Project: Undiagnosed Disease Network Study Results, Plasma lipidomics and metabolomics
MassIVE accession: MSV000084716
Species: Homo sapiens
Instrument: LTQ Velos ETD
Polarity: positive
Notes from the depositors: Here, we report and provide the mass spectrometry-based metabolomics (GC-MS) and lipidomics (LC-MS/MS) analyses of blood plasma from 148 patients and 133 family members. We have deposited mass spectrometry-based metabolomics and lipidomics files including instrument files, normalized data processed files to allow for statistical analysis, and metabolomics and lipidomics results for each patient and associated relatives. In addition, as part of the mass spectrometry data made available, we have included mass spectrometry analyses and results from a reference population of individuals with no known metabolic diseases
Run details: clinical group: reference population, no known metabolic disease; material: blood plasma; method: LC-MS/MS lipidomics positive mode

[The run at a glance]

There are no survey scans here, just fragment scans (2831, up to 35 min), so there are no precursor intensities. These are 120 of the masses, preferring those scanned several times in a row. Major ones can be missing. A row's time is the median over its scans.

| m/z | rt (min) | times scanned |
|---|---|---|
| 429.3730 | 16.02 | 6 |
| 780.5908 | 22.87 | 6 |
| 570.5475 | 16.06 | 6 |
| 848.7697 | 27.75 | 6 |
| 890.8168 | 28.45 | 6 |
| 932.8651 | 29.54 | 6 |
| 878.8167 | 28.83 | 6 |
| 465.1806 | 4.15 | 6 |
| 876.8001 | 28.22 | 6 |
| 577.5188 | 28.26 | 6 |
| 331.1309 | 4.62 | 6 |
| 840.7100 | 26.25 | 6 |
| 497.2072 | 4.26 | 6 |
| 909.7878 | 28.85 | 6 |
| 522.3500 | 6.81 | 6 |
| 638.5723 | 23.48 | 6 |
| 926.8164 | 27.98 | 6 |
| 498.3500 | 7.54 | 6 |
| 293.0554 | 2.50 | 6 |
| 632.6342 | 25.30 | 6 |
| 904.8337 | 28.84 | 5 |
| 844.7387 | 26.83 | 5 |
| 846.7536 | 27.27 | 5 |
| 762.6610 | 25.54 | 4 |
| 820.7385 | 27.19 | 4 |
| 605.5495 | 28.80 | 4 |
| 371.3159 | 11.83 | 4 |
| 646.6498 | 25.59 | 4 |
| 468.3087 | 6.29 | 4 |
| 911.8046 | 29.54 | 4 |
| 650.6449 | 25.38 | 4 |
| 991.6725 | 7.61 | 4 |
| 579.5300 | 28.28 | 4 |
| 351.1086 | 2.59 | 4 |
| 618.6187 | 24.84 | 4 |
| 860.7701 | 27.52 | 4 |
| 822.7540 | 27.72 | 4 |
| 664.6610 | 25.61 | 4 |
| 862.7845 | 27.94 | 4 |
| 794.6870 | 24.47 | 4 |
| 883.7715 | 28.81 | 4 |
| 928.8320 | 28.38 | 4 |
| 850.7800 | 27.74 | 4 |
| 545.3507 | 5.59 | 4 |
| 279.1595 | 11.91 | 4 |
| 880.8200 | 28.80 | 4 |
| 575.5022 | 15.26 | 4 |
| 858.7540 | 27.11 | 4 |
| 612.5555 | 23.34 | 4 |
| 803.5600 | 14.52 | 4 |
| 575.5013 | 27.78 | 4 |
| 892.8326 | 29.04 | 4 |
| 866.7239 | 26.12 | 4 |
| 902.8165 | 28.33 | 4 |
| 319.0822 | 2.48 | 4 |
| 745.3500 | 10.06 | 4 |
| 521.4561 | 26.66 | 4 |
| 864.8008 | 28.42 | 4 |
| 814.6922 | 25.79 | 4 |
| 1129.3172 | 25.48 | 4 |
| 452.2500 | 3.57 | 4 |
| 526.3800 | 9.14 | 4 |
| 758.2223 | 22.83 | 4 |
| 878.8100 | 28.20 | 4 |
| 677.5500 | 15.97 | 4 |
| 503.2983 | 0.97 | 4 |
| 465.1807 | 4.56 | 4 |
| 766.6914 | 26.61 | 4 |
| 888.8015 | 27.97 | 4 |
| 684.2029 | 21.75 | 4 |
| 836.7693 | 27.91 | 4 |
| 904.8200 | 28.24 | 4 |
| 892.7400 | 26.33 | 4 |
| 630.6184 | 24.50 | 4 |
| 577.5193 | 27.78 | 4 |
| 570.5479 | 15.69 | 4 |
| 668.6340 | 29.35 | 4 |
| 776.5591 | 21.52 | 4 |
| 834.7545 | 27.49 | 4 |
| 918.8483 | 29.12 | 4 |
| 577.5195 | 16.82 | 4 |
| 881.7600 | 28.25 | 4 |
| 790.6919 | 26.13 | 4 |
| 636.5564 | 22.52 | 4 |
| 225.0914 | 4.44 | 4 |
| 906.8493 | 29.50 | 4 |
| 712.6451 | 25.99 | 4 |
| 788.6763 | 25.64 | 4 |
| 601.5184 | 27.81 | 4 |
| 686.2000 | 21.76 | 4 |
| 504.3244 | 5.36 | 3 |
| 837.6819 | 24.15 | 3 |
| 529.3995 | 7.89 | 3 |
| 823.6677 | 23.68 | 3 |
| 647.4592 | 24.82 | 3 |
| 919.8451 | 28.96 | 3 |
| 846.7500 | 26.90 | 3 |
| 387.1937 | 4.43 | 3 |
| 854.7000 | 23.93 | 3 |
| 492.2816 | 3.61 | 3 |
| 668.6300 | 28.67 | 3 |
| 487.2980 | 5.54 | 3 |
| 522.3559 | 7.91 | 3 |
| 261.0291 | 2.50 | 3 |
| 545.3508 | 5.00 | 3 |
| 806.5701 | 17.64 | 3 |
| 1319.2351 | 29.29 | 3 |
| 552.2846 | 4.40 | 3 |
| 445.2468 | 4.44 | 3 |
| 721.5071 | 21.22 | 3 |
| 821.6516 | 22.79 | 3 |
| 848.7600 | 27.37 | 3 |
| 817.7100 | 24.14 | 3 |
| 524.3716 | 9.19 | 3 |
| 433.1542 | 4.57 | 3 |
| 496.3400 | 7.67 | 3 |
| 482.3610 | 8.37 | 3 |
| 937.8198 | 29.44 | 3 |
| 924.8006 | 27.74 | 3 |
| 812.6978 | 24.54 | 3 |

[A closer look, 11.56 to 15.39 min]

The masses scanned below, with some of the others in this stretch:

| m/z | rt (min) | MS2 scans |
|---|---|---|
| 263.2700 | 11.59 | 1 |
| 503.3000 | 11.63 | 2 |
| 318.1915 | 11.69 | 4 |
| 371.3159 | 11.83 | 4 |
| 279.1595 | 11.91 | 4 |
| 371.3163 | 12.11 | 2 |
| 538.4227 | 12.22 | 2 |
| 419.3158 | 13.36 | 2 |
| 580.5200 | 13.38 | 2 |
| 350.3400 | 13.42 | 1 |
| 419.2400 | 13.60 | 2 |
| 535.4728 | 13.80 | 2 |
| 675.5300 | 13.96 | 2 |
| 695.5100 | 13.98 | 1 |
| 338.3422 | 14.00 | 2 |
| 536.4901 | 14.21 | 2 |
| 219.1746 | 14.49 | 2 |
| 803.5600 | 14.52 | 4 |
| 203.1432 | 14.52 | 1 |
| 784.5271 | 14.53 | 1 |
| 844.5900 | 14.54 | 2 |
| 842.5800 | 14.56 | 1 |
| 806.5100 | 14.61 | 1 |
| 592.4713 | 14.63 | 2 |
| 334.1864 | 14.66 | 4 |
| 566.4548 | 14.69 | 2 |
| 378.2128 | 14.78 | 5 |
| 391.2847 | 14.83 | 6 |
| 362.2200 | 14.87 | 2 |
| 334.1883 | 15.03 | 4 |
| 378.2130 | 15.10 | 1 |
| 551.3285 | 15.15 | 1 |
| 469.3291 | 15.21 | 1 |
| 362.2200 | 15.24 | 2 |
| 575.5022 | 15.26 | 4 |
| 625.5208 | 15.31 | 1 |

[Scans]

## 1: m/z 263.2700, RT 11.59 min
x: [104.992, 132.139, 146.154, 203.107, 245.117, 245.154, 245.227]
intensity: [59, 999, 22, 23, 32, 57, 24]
Best ion formula, uncertain: C14H35N2O2+.
Peaks: 132.139 C7H18NO+ (C7H17NO lost)

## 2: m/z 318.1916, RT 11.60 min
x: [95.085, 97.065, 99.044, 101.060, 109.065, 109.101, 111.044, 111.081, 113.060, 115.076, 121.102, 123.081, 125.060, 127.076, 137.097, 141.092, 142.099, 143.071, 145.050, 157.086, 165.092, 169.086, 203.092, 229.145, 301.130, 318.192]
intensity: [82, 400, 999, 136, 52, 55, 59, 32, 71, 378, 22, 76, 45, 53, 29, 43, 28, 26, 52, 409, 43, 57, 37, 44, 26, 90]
Ion C15H28NO6+, likely [M+NH4]+ of C15H24O6; structure open.
Peaks: 95.085 C7H11+; 97.065 C6H9O+; 99.044 C5H7O2+; 101.060 C5H9O2+; 109.065 C7H9O+; 109.101 C8H13+; 111.044 C6H7O2+; 113.060 C6H9O2+; 115.076 C6H11O2+; 123.081 C8H11O+ (C7H17NO5 lost); 125.060 C7H9O2+ (C8H19NO4 lost); 127.076 C7H11O2+ (C8H17NO4 lost); 141.092 C8H13O2+ (C7H15NO4 lost); 145.050 C6H9O4+ (C9H19NO2 lost); 157.086 C8H13O3+ (C7H15NO3 lost); 165.092 C10H13O2+; 169.086 C9H13O3+ (C6H15NO3 lost); 229.145 C12H21O4+ (C3H7NO2 lost); 318.192 precursor
Chance of each structure for C15H24O6 [M+NH4]+: CC=COC1C(C2COC(C)(C)O2)OC2OC(C)(C)OC21, p=11%; not listed, p=89%

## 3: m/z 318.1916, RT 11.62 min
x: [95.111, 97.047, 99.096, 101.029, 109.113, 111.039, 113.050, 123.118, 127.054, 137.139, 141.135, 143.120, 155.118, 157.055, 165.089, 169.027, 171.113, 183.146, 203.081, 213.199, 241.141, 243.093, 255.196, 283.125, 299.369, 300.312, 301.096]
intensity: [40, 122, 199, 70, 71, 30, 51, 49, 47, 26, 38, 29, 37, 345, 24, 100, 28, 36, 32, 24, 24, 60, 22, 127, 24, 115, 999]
Ion formula C15H28NO6+; adduct and structure open. A better scan would help confirm this. Some main peaks are unassigned, so the spectrum may be mixed.

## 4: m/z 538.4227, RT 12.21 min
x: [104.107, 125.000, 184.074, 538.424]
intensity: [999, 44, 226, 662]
Ion formula C28H61NO6P+; adduct and structure open.
Peaks: 104.107 C5H14NO+; 125.000 C2H6O4P+; 184.074 C5H15NO4P+; 538.424 precursor

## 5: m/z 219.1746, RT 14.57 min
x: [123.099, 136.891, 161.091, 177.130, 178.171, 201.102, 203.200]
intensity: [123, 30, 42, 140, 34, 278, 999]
Best ion formula, uncertain: C15H23O+. A better scan would help confirm this. Some main peaks are unassigned, so the spectrum may be mixed.

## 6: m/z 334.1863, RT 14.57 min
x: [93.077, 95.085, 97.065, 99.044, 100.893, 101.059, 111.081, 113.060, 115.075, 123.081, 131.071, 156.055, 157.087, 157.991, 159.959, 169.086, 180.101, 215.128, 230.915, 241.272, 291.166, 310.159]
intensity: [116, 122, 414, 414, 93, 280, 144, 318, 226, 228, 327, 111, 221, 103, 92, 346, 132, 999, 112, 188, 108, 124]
Best ion formula, uncertain: C15H28NO7+. The call may need more than this one scan.
Peaks: 95.085 C7H11+; 97.065 C6H9O+; 99.044 C5H7O2+; 101.059 C5H9O2+; 111.081 C7H11O+; 113.060 C6H9O2+; 115.075 C6H11O2+; 123.081 C8H11O+; 131.071 C6H11O3+; 157.087 C8H13O3+ (C7H15NO4 lost); 169.086 C9H13O3+ (C6H15NO4 lost); 180.101 C10H14NO2+; 215.128 C11H19O4+ (C4H9NO3 lost)

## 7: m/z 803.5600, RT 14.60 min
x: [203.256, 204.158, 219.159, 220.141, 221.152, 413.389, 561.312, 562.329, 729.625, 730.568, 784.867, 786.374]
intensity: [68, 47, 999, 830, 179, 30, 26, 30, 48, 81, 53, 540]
Best ion formula, uncertain: C48H73N4O6+. The selected precursor is its M+2 isotope peak.

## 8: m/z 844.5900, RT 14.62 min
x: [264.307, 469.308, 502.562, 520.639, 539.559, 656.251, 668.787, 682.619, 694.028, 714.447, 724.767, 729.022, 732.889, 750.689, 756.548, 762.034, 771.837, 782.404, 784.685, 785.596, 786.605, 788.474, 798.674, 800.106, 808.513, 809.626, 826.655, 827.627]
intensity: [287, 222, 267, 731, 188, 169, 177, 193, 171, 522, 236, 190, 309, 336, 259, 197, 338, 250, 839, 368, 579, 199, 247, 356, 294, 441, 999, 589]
Best ion formula, uncertain: C49H83NO8P+. A better scan would help confirm this. Some main peaks are unassigned, so the spectrum may be mixed.

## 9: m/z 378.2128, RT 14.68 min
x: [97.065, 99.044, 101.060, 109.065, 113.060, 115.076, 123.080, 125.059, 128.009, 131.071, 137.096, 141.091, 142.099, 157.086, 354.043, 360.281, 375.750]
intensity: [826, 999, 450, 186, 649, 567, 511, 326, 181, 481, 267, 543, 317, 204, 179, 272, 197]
Ranked ion formulas (unconfirmed): C17H32NO8+, score 0.84. The first would be C17H28O8 as [M+NH4]+. Assuming C17H32NO8+: peaks explained: 157.086 C8H13O3+, 141.091 C8H13O2+, 137.096 C9H13O+, 131.071 C6H11O3+, 125.059 C7H9O2+, 123.080 C8H11O+, 115.076 C6H11O2+, 113.060 C6H9O2+, 109.065 C7H9O+, 101.060 C5H9O2+, 99.044 C5H7O2+, 97.065 C6H9O+. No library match.

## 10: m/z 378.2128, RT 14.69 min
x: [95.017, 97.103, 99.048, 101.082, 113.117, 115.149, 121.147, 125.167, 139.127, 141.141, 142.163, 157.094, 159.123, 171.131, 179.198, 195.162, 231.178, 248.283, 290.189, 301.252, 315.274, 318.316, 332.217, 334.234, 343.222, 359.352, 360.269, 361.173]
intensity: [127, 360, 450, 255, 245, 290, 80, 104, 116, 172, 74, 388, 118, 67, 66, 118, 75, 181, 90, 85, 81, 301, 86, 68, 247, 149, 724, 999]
By mass alone: 115.149 C8H19+, 101.082 C3H9N4+. Formula: undetermined. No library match.

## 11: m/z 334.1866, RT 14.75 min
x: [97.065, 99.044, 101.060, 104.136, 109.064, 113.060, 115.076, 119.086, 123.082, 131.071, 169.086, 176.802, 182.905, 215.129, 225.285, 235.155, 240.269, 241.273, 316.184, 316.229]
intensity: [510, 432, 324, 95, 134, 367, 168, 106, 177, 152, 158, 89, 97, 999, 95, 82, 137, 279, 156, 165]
Best ion formula, uncertain: C15H28NO7+. The call may need more than this one scan.
Peaks: 97.065 C6H9O+; 99.044 C5H7O2+; 101.060 C5H9O2+; 109.064 C7H9O+; 113.060 C6H9O2+; 115.076 C6H11O2+; 119.086 C9H11+; 123.082 C8H11O+; 131.071 C6H11O3+; 169.086 C9H13O3+ (C6H15NO4 lost); 215.129 C11H19O4+ (C4H9NO3 lost); 235.155 C11H23O5+ (C4H5NO2 lost)

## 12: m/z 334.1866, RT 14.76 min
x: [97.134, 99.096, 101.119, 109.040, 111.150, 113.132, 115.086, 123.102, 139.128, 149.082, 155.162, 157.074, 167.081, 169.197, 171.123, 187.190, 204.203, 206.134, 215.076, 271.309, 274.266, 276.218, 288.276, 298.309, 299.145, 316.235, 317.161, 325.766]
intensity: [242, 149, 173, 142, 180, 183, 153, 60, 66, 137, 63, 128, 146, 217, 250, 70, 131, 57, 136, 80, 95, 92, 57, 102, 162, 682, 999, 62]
Mass differences fit NH3 to 317.161. By mass alone: 115.086 C5H11N2O+, 113.132 C8H17+, 109.040 C5H5N2O+. Formula: undetermined. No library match.

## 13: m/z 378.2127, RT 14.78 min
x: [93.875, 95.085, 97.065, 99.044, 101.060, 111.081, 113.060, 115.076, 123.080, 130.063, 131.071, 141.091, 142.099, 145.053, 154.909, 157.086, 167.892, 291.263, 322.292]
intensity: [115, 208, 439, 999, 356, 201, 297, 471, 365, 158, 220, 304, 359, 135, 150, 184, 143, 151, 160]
Best ion formula, uncertain: C17H32NO8+. The call may need more than this one scan.
Peaks: 95.085 C7H11+; 97.065 C6H9O+; 99.044 C5H7O2+; 101.060 C5H9O2+; 111.081 C7H11O+; 113.060 C6H9O2+; 115.076 C6H11O2+; 123.080 C8H11O+; 131.071 C6H11O3+; 141.091 C8H13O2+; 157.086 C8H13O3+

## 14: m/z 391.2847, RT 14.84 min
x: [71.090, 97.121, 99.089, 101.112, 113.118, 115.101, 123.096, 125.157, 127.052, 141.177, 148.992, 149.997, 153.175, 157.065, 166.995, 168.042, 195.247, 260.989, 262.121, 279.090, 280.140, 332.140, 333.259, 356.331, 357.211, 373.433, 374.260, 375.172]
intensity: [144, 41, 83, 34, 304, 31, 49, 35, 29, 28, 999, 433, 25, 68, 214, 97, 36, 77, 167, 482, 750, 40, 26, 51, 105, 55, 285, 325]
Best ion formula, uncertain: C24H39O4+. A better scan would help confirm this. Some main peaks are unassigned, so the spectrum may be mixed.

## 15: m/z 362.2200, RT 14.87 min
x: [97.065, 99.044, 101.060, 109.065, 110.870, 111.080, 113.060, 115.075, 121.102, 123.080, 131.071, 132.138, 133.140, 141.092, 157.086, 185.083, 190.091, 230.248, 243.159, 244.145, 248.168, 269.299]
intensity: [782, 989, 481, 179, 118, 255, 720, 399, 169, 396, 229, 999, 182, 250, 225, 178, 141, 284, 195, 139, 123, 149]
By mass alone: 157.086 C8H13O3+, 141.092 C8H13O2+, 132.138 C7H18NO+, 131.071 C6H11O3+, 121.102 C9H13+, 113.060 C6H9O2+, 109.065 C7H9O+. Formula: undetermined. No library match.

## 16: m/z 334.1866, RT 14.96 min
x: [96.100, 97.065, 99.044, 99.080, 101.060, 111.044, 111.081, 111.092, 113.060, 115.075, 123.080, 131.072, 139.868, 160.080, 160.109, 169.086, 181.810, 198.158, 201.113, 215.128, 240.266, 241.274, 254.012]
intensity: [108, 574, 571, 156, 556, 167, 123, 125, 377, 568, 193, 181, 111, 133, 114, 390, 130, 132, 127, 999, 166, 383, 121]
Best ion formula, uncertain: C15H28NO7+. The call may need more than this one scan.
Peaks: 97.065 C6H9O+; 99.044 C5H7O2+; 99.080 C6H11O+; 101.060 C5H9O2+; 111.044 C6H7O2+; 111.081 C7H11O+; 113.060 C6H9O2+; 115.075 C6H11O2+; 123.080 C8H11O+; 169.086 C9H13O3+ (C6H15NO4 lost); 201.113 C10H17O4+ (C5H11NO3 lost); 215.128 C11H19O4+ (C4H9NO3 lost)

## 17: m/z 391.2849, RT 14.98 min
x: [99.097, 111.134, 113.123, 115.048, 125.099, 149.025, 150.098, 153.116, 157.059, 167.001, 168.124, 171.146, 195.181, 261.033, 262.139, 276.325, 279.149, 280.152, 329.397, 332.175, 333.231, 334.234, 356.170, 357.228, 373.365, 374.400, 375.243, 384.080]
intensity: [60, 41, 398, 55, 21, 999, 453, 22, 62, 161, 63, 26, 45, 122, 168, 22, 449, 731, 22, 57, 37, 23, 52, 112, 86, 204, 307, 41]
Best ion formula, uncertain: C24H39O4+. Some main peaks are unassigned, so the spectrum may be mixed.

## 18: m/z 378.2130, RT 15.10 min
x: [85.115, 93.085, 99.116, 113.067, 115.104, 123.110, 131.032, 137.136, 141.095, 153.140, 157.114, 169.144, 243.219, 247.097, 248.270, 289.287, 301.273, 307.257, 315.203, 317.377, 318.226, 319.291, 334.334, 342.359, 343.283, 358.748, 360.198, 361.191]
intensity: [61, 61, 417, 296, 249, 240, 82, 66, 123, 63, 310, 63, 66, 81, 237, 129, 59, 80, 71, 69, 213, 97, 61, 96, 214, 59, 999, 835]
By mass alone: 169.144 C8H17N4+. Formula: undetermined. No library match.

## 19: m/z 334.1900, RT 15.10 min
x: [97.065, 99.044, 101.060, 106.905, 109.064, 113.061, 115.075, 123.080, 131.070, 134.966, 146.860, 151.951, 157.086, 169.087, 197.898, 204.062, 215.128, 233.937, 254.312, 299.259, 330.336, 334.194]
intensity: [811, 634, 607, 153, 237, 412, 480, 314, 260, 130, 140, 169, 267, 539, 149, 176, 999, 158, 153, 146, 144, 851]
By mass alone: 169.087 C9H13O3+, 157.086 C8H13O3+, 123.080 C8H11O+, 113.061 C6H9O2+, 101.060 C5H9O2+, 99.044 C5H7O2+. Formula: undetermined. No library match.

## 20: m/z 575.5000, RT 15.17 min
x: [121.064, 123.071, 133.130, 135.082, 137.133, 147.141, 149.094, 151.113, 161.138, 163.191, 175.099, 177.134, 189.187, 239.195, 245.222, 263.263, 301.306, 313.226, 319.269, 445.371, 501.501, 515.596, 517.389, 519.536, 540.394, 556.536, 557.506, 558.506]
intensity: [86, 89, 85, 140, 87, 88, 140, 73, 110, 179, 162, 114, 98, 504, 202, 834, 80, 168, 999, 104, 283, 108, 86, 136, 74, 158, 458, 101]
Best ion formula, uncertain: C37H67O4+. A better scan would help confirm this.

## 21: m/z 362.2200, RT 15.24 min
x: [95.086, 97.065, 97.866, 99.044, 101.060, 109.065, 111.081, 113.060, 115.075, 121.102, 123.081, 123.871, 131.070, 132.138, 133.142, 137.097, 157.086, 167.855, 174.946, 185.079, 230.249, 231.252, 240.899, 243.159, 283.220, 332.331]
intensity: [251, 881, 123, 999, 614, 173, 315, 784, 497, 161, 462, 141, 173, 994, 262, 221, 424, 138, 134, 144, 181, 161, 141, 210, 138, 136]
By mass alone: 157.086 C8H13O3+, 137.097 C9H13O+, 132.138 C7H18NO+, 123.081 C8H11O+, 121.102 C9H13+, 113.060 C6H9O2+, 111.081 C7H11O+, 109.065 C7H9O+, 95.086 C7H11+. Formula: undetermined. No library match.

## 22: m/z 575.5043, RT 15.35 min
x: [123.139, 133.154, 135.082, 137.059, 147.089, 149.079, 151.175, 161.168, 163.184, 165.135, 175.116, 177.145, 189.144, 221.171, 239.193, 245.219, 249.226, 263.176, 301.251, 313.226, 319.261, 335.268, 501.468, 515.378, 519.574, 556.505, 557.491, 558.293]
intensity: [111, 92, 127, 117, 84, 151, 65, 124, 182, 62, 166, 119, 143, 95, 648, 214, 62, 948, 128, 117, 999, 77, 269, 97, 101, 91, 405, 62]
Best ion formula, uncertain: C37H67O4+. A better scan would help confirm this.

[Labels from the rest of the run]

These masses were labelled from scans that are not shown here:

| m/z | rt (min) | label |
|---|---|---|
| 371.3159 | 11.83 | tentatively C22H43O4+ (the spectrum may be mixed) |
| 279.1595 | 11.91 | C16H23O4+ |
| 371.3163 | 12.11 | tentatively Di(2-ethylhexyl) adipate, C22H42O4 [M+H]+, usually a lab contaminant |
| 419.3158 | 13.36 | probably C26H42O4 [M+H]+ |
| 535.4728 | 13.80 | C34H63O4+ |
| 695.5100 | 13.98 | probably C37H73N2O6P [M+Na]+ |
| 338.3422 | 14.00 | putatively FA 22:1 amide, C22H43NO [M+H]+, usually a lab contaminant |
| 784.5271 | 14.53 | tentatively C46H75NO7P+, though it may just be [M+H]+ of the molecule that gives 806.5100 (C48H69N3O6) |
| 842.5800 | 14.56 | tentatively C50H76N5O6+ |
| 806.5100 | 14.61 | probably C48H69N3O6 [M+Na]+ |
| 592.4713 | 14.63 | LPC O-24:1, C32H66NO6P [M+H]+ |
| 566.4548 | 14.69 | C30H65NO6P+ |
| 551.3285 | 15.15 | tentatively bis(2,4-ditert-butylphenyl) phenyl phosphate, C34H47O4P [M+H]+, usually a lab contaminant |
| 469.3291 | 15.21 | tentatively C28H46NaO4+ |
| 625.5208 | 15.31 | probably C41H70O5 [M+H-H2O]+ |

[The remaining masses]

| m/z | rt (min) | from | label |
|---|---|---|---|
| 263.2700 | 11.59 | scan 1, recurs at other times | tentatively C14H35N2O2+ (perhaps background, or a peak's tail) |
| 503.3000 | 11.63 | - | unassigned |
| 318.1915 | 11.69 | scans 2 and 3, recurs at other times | probably C15H24O6 [M+NH4]+ (perhaps background, or a peak's tail) |
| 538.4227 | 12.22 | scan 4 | C28H61NO6P+ |
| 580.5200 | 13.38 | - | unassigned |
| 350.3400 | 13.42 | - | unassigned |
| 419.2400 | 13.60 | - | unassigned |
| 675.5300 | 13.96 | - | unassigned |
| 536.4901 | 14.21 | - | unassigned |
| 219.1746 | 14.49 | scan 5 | tentatively C15H23O+ (the spectrum may be mixed) |
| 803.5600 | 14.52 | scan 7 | perhaps an isotope peak of C48H73N4O6+ |
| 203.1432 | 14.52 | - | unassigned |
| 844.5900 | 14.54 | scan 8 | tentatively C49H83NO8P+ (the spectrum may be mixed) |
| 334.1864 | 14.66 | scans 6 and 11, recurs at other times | tentatively C15H28NO7+ (perhaps background, or a peak's tail) |
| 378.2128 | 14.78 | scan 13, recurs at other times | tentatively C17H32NO8+ (perhaps background, or a peak's tail) |
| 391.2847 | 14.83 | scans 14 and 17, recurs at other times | tentatively C24H39O4+ (the spectrum may be mixed) (perhaps background, or a peak's tail) |
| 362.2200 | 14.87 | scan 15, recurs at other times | unassigned (perhaps background, or a peak's tail) |
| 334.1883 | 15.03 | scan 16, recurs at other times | tentatively C15H28NO7+ (perhaps background, or a peak's tail) |
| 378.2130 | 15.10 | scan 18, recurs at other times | unassigned (perhaps background, or a peak's tail) |
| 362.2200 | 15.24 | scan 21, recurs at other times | unassigned (perhaps background, or a peak's tail) |
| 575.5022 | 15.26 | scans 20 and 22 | tentatively C37H67O4+ |